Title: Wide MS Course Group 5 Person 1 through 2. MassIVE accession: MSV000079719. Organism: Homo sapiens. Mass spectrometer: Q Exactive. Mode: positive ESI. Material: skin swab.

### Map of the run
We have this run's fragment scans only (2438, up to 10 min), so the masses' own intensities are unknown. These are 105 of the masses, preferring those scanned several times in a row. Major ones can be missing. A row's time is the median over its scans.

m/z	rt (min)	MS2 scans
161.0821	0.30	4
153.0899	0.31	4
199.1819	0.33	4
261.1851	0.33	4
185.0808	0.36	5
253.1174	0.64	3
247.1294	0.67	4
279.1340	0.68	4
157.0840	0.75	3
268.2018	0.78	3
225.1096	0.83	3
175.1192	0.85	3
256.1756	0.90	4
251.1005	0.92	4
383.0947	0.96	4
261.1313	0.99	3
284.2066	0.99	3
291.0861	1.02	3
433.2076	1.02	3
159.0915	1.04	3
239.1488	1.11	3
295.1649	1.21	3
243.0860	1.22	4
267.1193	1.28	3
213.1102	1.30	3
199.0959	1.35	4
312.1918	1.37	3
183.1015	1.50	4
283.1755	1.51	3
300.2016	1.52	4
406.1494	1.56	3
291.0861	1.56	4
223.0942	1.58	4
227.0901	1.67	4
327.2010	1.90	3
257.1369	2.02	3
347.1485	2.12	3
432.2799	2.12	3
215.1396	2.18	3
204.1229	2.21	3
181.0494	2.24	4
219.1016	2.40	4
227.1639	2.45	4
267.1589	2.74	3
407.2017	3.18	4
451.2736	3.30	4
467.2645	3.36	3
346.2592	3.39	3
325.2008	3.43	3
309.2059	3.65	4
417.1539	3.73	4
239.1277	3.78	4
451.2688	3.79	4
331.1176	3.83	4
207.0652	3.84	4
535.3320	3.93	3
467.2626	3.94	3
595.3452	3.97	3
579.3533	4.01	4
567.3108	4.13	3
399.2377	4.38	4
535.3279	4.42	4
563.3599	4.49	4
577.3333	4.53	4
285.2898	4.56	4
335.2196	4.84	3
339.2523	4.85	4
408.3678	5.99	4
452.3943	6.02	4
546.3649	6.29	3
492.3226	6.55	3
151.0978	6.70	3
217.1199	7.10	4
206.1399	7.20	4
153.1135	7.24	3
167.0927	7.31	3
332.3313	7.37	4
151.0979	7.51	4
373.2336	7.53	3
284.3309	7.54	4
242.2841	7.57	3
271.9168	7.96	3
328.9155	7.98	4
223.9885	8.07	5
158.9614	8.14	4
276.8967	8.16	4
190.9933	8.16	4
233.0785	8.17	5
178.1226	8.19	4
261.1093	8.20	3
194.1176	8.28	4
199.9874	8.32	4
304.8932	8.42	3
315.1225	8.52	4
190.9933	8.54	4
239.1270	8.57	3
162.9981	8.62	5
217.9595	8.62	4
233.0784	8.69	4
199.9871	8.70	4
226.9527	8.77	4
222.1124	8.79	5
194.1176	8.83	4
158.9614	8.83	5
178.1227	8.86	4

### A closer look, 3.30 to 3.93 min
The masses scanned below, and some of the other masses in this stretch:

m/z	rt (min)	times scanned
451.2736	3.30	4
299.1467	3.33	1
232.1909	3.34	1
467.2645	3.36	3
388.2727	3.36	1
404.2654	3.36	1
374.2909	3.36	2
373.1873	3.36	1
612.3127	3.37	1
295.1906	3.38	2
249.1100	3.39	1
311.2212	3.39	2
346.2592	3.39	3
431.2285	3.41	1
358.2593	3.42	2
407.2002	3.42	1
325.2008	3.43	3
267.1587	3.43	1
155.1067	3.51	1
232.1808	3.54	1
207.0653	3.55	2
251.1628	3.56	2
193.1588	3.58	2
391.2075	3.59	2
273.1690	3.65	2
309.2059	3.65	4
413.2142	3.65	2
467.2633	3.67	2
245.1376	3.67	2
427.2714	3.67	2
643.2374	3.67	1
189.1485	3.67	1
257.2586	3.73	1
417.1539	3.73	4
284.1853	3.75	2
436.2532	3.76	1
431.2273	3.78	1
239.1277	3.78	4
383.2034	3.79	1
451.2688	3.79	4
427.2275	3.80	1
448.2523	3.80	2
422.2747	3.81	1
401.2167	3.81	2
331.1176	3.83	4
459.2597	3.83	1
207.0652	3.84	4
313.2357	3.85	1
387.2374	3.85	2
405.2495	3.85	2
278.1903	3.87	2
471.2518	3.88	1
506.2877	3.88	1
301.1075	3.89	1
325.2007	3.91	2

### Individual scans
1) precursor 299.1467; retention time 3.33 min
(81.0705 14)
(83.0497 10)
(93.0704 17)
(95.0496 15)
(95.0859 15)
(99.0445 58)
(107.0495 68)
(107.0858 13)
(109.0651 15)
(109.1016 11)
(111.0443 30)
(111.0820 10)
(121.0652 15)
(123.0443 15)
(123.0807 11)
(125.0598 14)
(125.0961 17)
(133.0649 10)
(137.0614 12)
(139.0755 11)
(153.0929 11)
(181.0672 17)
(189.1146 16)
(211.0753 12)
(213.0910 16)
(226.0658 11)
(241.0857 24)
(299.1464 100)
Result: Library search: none. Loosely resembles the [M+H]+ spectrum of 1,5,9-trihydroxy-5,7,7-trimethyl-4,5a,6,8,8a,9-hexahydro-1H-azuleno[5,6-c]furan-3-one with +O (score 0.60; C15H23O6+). Formula: undetermined. Low-mass fragments fit 123.0807 C8H11O+, 121.0652 C8H9O+, 109.1016 C8H13+, 109.0651 C7H9O+, 107.0858 C8H11+, 107.0495 C7H7O+, 99.0445 C5H7O2+, 95.0859 C7H11+, 95.0496 C6H7O+, 93.0704 C7H9+, 83.0497 C5H7O+, 81.0705 C6H9+.

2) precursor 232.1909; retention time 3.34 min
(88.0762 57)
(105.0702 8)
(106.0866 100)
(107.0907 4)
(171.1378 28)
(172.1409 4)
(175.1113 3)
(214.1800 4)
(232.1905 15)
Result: Likely N,N-bis(2-hydroxyethyl)octanamide, CCCCCCCC(=O)N(CCO)CCO (C12H25NO3, [M+H]+). Confidence 0.77.
Structure candidates for C12H25NO3 [M+H]+, most likely first:
- N,N-bis(2-hydroxyethyl)octanamide, CCCCCCCC(=O)N(CCO)CCO: 77%
- none of these: 23%
Fragment ions:
- 88.0762 C4H10NO+
- 105.0702 C8H9+
- 106.0866 C4H12NO2+
- 171.1378 C10H19O2+ (loss of C2H7NO)
- 214.1800 C12H24NO2+ (loss of H2O)
- 232.1905 C12H26NO3+ (precursor)

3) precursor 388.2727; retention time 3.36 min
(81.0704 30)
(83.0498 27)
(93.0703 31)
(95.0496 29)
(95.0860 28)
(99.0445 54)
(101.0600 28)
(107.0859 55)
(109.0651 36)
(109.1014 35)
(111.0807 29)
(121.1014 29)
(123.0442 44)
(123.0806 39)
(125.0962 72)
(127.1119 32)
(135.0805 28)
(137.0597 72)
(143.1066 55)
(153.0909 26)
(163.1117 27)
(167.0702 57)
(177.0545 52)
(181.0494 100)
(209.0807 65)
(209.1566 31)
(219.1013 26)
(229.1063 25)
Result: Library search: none. Formula: undetermined. Low-mass fragments fit 121.1014 C9H13+, 111.0807 C7H11O+, 109.1014 C8H13+, 109.0651 C7H9O+, 107.0859 C8H11+, 101.0600 C5H9O2+, 99.0445 C5H7O2+, 95.0860 C7H11+, 95.0496 C6H7O+, 93.0703 C7H9+, 83.0498 C5H7O+, 81.0704 C6H9+.

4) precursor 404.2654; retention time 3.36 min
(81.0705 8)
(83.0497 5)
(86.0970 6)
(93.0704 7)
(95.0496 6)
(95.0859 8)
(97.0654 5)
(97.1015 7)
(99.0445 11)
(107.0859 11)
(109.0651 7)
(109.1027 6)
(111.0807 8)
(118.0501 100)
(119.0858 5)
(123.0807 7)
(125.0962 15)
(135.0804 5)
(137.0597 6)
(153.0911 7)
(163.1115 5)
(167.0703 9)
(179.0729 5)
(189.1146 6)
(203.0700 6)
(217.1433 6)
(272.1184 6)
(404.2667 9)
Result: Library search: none. Tentative formulas, best first: C20H38NO7+ 0.35. Low-mass fragments fit 123.0807 C8H11O+, 119.0858 C9H11+, 118.0501 C4H8NO3+, 111.0807 C7H11O+, 109.0651 C7H9O+, 107.0859 C8H11+, 99.0445 C5H7O2+, 97.1015 C7H13+, 97.0654 C6H9O+, 95.0859 C7H11+, 95.0496 C6H7O+, 93.0704 C7H9+, 86.0970 C5H12N+, 83.0497 C5H7O+, 81.0705 C6H9+.

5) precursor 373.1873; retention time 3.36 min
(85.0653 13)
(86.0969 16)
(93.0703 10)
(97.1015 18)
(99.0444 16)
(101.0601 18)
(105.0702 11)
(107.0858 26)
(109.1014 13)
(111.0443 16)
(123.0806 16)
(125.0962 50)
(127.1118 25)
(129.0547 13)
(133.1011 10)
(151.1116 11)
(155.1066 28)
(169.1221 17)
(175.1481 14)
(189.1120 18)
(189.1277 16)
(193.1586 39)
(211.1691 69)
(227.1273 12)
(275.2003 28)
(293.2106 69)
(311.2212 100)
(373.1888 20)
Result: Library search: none. Formula: undetermined. Low-mass fragments fit 133.1011 C10H13+, 111.0443 C6H7O2+, 109.1014 C8H13+, 107.0858 C8H11+, 105.0702 C8H9+, 101.0601 C5H9O2+, 99.0444 C5H7O2+, 97.1015 C7H13+, 93.0703 C7H9+, 86.0969 C5H12N+, 85.0653 C5H9O+.

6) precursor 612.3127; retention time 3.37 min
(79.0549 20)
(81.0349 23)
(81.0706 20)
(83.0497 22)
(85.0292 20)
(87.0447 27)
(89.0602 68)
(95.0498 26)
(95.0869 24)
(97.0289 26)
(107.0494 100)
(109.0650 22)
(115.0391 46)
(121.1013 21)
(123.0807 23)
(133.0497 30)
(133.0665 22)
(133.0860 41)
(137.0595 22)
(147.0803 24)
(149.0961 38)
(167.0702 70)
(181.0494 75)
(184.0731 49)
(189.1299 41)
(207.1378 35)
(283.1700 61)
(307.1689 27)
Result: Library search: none. Formula: undetermined. Low-mass fragments fit 123.0807 C8H11O+, 121.1013 C9H13+, 115.0391 C5H7O3+, 109.0650 C7H9O+, 107.0494 C7H7O+, 97.0289 C5H5O2+, 95.0498 C6H7O+, 89.0602 C4H9O2+, 87.0447 C4H7O2+, 85.0292 C4H5O2+, 83.0497 C5H7O+, 81.0706 C6H9+, 79.0549 C6H7+.

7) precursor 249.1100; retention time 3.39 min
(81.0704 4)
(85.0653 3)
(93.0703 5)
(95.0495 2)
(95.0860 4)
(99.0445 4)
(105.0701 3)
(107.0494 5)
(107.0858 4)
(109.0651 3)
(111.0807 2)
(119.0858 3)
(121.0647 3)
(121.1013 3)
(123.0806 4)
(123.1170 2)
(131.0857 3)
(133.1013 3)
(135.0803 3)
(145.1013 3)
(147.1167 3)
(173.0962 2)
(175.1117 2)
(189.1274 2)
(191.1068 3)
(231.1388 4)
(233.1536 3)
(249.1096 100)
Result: C12H18NaO4+; most likely C12H18O4 as [M+Na]+. No structure assigned. This ion alone may not settle the call. Confidence 0.81.
Fragment ions:
- 81.0704 C6H9+
- 85.0653 C5H9O+
- 93.0703 C7H9+
- 95.0495 C6H7O+
- 95.0860 C7H11+
- 99.0445 C5H7O2+
- 105.0701 C8H9+
- 107.0494 C7H7O+
- 107.0858 C8H11+
- 109.0651 C7H9O+
- 111.0807 C7H11O+
- 119.0858 C9H11+
- 121.0647 C8H9O+
- 121.1013 C9H13+
- 123.0806 C8H11O+
- 123.1170 C9H15+
- 131.0857 C10H11+
- 133.1013 C10H13+
- 135.0803 C9H11O+
- 145.1013 C11H13+
- 147.1167 C11H15+
- 173.0962 C12H13O+
- 175.1117 C12H15O+
- 191.1068 C12H15O2+
- 249.1096 C12H18NaO4+ (precursor)

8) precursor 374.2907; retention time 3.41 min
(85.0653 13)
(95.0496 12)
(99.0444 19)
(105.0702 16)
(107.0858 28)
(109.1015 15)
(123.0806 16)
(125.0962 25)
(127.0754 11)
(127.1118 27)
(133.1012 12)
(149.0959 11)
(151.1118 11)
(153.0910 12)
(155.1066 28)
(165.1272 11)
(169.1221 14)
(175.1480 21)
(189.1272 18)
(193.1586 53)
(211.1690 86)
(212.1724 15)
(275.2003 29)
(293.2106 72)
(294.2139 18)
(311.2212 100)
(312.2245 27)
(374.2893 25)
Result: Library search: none. Tentative formulas, best first: C20H40NO5+ 0.64. Under C20H40NO5+: peaks explained: 311.2212 C18H31O4+, 293.2106 C18H29O3+, 275.2003 C18H27O2+, 211.1690 C13H23O2+, 193.1586 C13H21O+, 189.1272 C13H17O+, 175.1480 C13H19+, 169.1221 C10H17O2+, 165.1272 C11H17O+, 155.1066 C9H15O2+, 153.0910 C9H13O2+, 151.1118 C10H15O+, 149.0959 C10H13O+, 133.1012 C10H13+, 127.1118 C8H15O+, 127.0754 C7H11O2+, 125.0962 C8H13O+, 123.0806 C8H11O+, 109.1015 C8H13+, 107.0858 C8H11+, 105.0702 C8H9+, 99.0444 C5H7O2+, 95.0496 C6H7O+, 85.0653 C5H9O+.

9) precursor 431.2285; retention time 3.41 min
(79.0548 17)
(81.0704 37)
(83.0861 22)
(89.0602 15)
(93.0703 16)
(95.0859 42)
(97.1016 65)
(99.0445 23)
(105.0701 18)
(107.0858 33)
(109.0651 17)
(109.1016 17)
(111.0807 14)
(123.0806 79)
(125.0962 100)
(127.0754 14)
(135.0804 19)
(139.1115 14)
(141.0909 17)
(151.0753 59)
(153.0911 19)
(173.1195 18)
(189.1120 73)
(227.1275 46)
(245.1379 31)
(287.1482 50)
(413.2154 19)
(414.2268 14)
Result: Tentative composition C21H35O9+.
Fragment ions:
- 79.0548 C6H7+
- 81.0704 C6H9+
- 83.0861 C6H11+
- 89.0602 C4H9O2+
- 93.0703 C7H9+
- 95.0859 C7H11+
- 97.1016 C7H13+
- 99.0445 C5H7O2+
- 105.0701 C8H9+
- 107.0858 C8H11+
- 109.0651 C7H9O+
- 109.1016 C8H13+
- 111.0807 C7H11O+
- 123.0806 C8H11O+
- 125.0962 C8H13O+
- 127.0754 C7H11O2+
- 135.0804 C9H11O+
- 139.1115 C9H15O+
- 141.0909 C8H13O2+
- 151.0753 C9H11O2+
- 153.0911 C9H13O2+
- 189.1120 C9H17O4+
- 227.1275 C12H19O4+
- 245.1379 C12H21O5+
- 287.1482 C14H23O6+
- 413.2154 C21H33O8+ (loss of H2O)
- 414.2268 C21H34O8+•

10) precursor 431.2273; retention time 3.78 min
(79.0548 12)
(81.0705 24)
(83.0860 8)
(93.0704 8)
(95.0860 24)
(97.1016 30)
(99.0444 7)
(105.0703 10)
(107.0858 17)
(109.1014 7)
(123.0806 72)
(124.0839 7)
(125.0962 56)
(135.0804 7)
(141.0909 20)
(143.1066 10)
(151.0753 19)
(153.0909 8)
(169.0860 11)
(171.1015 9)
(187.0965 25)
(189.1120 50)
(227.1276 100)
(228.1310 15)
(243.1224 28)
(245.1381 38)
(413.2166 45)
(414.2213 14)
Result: Tentative composition C21H35O9+.
Fragment ions:
- 79.0548 C6H7+
- 81.0705 C6H9+
- 83.0860 C6H11+
- 93.0704 C7H9+
- 95.0860 C7H11+
- 97.1016 C7H13+
- 99.0444 C5H7O2+
- 105.0703 C8H9+
- 107.0858 C8H11+
- 109.1014 C8H13+
- 123.0806 C8H11O+
- 125.0962 C8H13O+
- 135.0804 C9H11O+
- 141.0909 C8H13O2+
- 143.1066 C8H15O2+
- 151.0753 C9H11O2+
- 153.0909 C9H13O2+
- 169.0860 C9H13O3+
- 171.1015 C9H15O3+
- 187.0965 C9H15O4+
- 189.1120 C9H17O4+
- 227.1276 C12H19O4+
- 243.1224 C12H19O5+
- 245.1381 C12H21O5+
- 413.2166 C21H33O8+ (loss of H2O)

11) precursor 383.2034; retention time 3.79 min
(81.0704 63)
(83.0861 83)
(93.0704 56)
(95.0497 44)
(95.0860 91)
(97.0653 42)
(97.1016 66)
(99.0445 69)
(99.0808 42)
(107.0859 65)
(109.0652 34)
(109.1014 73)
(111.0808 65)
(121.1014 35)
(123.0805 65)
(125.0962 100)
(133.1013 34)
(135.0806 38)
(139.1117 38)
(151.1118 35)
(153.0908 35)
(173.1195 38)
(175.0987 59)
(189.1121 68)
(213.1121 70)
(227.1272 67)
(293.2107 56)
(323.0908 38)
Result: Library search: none. Tentative formulas, best first: C18H32NaO7+ 0.14. Low-mass fragments fit 135.0806 C9H11O+, 133.1013 C10H13+, 121.1014 C9H13+, 111.0808 C7H11O+, 109.1014 C8H13+, 109.0652 C7H9O+, 107.0859 C8H11+, 99.0808 C6H11O+, 99.0445 C5H7O2+, 97.1016 C7H13+, 97.0653 C6H9O+, 95.0860 C7H11+, 95.0497 C6H7O+, 93.0704 C7H9+, 83.0861 C6H11+, 81.0704 C6H9+.

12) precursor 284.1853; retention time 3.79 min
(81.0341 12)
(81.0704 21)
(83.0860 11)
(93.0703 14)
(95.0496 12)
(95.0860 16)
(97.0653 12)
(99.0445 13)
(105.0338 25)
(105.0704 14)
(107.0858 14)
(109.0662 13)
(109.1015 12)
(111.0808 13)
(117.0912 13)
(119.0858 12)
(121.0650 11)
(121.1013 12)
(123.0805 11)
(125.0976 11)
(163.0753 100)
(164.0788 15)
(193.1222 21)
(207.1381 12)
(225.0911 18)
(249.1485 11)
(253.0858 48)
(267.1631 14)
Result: Tentative composition C15H26NO4+. Confidence 0.85.
Structure candidates for C15H22O4 [M+NH4]+, most likely first:
- 4,8-Dihydroxyeudesm-7(11)-en-12,8-olide, CC1=C2CC3C(C)(O)CCCC3(C)CC2(O)OC1=O: 14%
- none of these: 86%
Fragment ions:
- 81.0341 C5H5O+
- 81.0704 C6H9+
- 83.0860 C6H11+
- 93.0703 C7H9+
- 95.0496 C6H7O+
- 95.0860 C7H11+
- 97.0653 C6H9O+
- 99.0445 C5H7O2+
- 105.0338 C7H5O+
- 105.0704 C8H9+
- 107.0858 C8H11+
- 109.1015 C8H13+
- 111.0808 C7H11O+
- 117.0912 C6H13O2+
- 119.0858 C9H11+
- 121.0650 C8H9O+
- 121.1013 C9H13+
- 123.0805 C8H11O+
- 193.1222 C12H17O2+ (loss of C3H9NO2)
- 207.1381 C13H19O2+ (loss of C2H7NO2)
- 249.1485 C15H21O3+ (loss of H2O + NH3)

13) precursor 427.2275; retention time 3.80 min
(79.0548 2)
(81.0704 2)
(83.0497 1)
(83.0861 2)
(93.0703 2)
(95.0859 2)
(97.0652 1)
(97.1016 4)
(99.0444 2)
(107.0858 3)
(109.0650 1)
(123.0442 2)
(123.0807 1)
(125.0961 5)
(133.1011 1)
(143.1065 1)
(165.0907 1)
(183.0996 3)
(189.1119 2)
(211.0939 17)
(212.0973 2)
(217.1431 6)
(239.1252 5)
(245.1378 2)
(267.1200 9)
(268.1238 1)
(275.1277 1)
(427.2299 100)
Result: Tentative composition C20H36NaO8+.
Fragment ions:
- 79.0548 C6H7+
- 81.0704 C6H9+
- 83.0497 C5H7O+
- 83.0861 C6H11+
- 93.0703 C7H9+
- 95.0859 C7H11+
- 97.0652 C6H9O+
- 97.1016 C7H13+
- 99.0444 C5H7O2+
- 107.0858 C8H11+
- 109.0650 C7H9O+
- 123.0442 C7H7O2+
- 123.0807 C8H11O+
- 125.0961 C8H13O+
- 133.1011 C10H13+
- 143.1065 C8H15O2+
- 165.0907 C10H13O2+
- 183.0996 C8H16NaO3+
- 189.1119 C9H17O4+
- 211.0939 C9H16NaO4+
- 217.1431 C11H21O4+
- 239.1252 C11H20NaO4+
- 245.1378 C12H21O5+
- 267.1200 C12H20NaO5+
- 427.2299 C20H36NaO8+ (precursor)

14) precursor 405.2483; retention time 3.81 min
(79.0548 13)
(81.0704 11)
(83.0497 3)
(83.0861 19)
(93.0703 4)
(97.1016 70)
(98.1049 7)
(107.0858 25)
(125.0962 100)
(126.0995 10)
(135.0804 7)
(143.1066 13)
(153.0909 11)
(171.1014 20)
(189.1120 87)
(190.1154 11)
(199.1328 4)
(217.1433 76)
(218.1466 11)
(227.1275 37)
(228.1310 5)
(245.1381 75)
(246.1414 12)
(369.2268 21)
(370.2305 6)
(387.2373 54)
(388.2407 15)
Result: Tentative composition C20H37O8+.
Fragment ions:
- 79.0548 C6H7+
- 81.0704 C6H9+
- 83.0861 C6H11+
- 97.1016 C7H13+
- 107.0858 C8H11+
- 125.0962 C8H13O+
- 135.0804 C9H11O+
- 143.1066 C8H15O2+
- 153.0909 C9H13O2+
- 171.1014 C9H15O3+
- 189.1120 C9H17O4+
- 199.1328 C11H19O3+
- 217.1433 C11H21O4+
- 227.1275 C12H19O4+
- 245.1381 C12H21O5+
- 369.2268 C20H33O6+ (loss of 2 H2O)
- 387.2373 C20H35O7+ (loss of H2O)

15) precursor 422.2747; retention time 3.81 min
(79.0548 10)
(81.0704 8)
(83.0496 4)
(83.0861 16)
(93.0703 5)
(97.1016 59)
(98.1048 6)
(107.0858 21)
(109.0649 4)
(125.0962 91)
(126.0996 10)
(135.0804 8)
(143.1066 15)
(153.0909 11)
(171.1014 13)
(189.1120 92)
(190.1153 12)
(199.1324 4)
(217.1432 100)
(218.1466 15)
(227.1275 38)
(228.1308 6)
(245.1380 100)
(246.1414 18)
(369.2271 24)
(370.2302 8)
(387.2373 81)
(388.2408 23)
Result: Tentative composition C20H40NO8+.
Fragment ions:
- 79.0548 C6H7+
- 81.0704 C6H9+
- 83.0861 C6H11+
- 93.0703 C7H9+
- 97.1016 C7H13+
- 107.0858 C8H11+
- 125.0962 C8H13O+
- 135.0804 C9H11O+
- 143.1066 C8H15O2+
- 153.0909 C9H13O2+
- 171.1014 C9H15O3+
- 189.1120 C9H17O4+
- 217.1432 C11H21O4+
- 227.1275 C12H19O4+
- 245.1380 C12H21O5+
- 369.2271 C20H33O6+ (loss of 2 H2O + NH3)
- 387.2373 C20H35O7+ (loss of H2O + NH3)

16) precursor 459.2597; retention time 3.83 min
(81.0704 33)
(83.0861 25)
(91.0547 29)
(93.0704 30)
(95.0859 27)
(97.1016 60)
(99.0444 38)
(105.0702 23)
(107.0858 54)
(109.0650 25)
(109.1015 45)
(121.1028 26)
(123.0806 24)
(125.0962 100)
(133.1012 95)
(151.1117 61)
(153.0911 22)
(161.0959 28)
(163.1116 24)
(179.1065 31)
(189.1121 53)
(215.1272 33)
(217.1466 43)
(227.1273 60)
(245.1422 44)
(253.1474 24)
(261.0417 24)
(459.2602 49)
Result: Tentative composition C23H39O9+. Confidence 0.83.
Fragment ions:
- 81.0704 C6H9+
- 83.0861 C6H11+
- 91.0547 C7H7+
- 93.0704 C7H9+
- 95.0859 C7H11+
- 97.1016 C7H13+
- 99.0444 C5H7O2+
- 105.0702 C8H9+
- 107.0858 C8H11+
- 109.0650 C7H9O+
- 109.1015 C8H13+
- 123.0806 C8H11O+
- 125.0962 C8H13O+
- 133.1012 C10H13+
- 151.1117 C10H15O+
- 153.0911 C9H13O2+
- 161.0959 C11H13O+
- 163.1116 C11H15O+
- 179.1065 C11H15O2+
- 189.1121 C9H17O4+
- 215.1272 C11H19O4+
- 227.1273 C12H19O4+
- 459.2602 C23H39O9+ (precursor)

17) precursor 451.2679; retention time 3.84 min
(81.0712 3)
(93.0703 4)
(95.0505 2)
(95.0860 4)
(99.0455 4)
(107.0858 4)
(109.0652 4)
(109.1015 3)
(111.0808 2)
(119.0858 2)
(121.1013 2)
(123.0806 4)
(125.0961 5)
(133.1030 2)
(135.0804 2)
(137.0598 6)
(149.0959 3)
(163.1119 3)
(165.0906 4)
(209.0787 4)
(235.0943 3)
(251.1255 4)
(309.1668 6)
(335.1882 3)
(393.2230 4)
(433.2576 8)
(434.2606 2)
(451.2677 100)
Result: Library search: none. Tentative formulas, best first: C23H40NaO7+ 0.31. Losses from the precursor: H2O to 433.2576. Low-mass fragments fit 121.1013 C9H13+, 119.0858 C9H11+, 111.0808 C7H11O+, 109.1015 C8H13+, 109.0652 C7H9O+, 107.0858 C8H11+, 95.0860 C7H11+, 93.0703 C7H9+.

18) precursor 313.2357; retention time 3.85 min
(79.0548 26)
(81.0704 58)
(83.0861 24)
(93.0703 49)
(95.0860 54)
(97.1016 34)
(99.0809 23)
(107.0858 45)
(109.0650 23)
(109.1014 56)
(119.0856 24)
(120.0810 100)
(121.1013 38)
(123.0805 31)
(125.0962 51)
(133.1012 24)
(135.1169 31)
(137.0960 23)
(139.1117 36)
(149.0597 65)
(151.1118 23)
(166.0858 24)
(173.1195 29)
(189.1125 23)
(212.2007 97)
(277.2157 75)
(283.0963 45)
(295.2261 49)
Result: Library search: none. Formula: undetermined. Losses from the precursor: H2O to 295.2261, 2 H2O to 277.2157. Low-mass fragments fit 135.1169 C10H15+, 121.1013 C9H13+, 120.0810 C8H10N+, 109.1014 C8H13+, 109.0650 C7H9O+, 107.0858 C8H11+, 99.0809 C6H11O+, 97.1016 C7H13+, 95.0860 C7H11+, 93.0703 C7H9+, 83.0861 C6H11+, 81.0704 C6H9+, 79.0548 C6H7+.

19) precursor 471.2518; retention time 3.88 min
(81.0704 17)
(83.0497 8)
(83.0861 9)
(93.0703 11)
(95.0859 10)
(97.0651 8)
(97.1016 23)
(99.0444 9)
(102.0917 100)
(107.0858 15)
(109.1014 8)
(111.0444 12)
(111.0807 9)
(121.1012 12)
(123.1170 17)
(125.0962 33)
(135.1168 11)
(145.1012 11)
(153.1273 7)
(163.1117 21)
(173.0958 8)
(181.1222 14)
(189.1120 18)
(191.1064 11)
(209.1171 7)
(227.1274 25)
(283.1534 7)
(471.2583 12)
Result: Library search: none. Tentative formulas, best first: C23H39N2O6S+ 0.27. Low-mass fragments fit 145.1012 C11H13+, 135.1168 C10H15+, 123.1170 C9H15+, 121.1012 C9H13+, 111.0807 C7H11O+, 111.0444 C6H7O2+, 109.1014 C8H13+, 107.0858 C8H11+, 102.0917 C5H12NO+, 99.0444 C5H7O2+, 97.1016 C7H13+, 97.0651 C6H9O+, 95.0859 C7H11+, 93.0703 C7H9+, 83.0861 C6H11+, 83.0497 C5H7O+, 81.0704 C6H9+.

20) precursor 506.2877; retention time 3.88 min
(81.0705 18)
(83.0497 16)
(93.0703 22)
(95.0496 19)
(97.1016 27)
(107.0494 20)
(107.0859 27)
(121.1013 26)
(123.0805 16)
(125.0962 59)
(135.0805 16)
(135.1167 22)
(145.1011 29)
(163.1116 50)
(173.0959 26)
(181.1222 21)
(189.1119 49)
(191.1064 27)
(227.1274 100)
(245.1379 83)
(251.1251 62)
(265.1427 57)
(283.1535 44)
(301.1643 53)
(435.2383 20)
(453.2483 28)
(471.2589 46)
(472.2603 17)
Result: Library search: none. Formula: undetermined. Low-mass fragments fit 145.1011 C11H13+, 135.1167 C10H15+, 121.1013 C9H13+, 107.0859 C8H11+, 107.0494 C7H7O+, 97.1016 C7H13+, 95.0496 C6H7O+, 93.0703 C7H9+, 83.0497 C5H7O+, 81.0705 C6H9+.

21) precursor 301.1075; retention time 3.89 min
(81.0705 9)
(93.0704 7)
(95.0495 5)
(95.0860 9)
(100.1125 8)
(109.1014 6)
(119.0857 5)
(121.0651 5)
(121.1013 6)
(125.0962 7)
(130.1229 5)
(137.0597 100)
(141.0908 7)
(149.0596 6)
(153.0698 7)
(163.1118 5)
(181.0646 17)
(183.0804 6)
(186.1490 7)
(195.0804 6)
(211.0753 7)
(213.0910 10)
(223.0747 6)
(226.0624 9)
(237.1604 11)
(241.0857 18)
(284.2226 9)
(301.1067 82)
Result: Tentative composition C17H17O5+. Confidence 0.80.
Structure candidates for C17H16O5 [M+H]+, most likely first:
- 2,3-bis(4-hydroxy-3-methoxyphenyl)prop-2-enal, COc1cc(C=C(C=O)c2ccc(O)c(OC)c2)ccc1O: 8%
- COc1cc(C=Cc2cc(C=O)c(O)c(OC)c2)ccc1O: 4%
- none of these: 88%
Fragment ions:
- 81.0705 C6H9+
- 93.0704 C7H9+
- 95.0495 C6H7O+
- 95.0860 C7H11+
- 119.0857 C9H11+
- 121.0651 C8H9O+
- 121.1013 C9H13+
- 137.0597 C8H9O2+
- 149.0596 C9H9O2+
- 153.0698 C12H9+
- 181.0646 C13H9O+
- 183.0804 C13H11O+
- 195.0804 C14H11O+
- 211.0753 C14H11O2+ (loss of C3H6O3)
- 213.0910 C14H13O2+ (loss of C3H4O3)
- 223.0747 C15H11O2+ (loss of C2H6O3)
- 241.0857 C15H13O3+ (loss of C2H4O2)
- 301.1067 C17H17O5+ (precursor)

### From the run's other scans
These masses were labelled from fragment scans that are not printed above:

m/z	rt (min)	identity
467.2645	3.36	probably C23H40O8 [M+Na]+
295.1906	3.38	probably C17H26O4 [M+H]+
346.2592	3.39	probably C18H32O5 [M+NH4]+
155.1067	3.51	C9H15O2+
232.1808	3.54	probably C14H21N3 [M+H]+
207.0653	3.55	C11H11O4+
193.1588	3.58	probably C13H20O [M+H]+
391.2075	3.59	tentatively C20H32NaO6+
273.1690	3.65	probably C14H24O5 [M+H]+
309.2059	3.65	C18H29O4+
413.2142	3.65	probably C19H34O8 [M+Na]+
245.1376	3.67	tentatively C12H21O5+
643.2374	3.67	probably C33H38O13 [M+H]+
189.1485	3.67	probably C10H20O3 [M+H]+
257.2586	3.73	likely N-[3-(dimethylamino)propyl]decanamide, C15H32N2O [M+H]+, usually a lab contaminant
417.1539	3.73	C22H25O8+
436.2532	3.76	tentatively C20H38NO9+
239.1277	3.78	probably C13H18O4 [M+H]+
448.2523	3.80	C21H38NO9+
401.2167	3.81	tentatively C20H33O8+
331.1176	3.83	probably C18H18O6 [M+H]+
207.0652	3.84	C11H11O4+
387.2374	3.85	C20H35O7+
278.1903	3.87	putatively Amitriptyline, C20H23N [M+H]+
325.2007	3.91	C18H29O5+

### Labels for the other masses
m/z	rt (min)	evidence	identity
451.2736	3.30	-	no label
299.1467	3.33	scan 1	no label
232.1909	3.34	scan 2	likely N,N-bis(2-hydroxyethyl)octanamide, C12H25NO3 [M+H]+, usually a lab contaminant
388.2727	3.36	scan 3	no label
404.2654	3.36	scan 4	no label
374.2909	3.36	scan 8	no label
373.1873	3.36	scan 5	no label
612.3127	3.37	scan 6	no label
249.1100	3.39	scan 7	probably C12H18O4 [M+Na]+
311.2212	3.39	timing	probably [M+H-H2O]+ of the molecule that gives 346.2592 (C18H32O5)
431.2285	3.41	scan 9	tentatively C21H35O9+
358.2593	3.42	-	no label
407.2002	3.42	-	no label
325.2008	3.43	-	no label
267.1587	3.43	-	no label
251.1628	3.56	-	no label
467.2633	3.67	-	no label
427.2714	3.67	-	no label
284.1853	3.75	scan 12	tentatively C15H26NO4+
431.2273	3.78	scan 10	tentatively C21H35O9+
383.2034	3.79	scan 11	no label
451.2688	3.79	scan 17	no label
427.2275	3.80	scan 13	tentatively C20H36NaO8+
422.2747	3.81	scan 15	tentatively C20H40NO8+
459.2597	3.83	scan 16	tentatively C23H39O9+
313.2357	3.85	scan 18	no label
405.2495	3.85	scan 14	tentatively C20H37O8+
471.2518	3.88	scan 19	no label
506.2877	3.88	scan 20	no label
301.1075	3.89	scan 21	tentatively C17H17O5+

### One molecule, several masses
- At 3.39 min, 2 masses probably come from one molecule, C18H32O5: 346.2592 [M+NH4]+ and 311.2212 [M+H-H2O]+.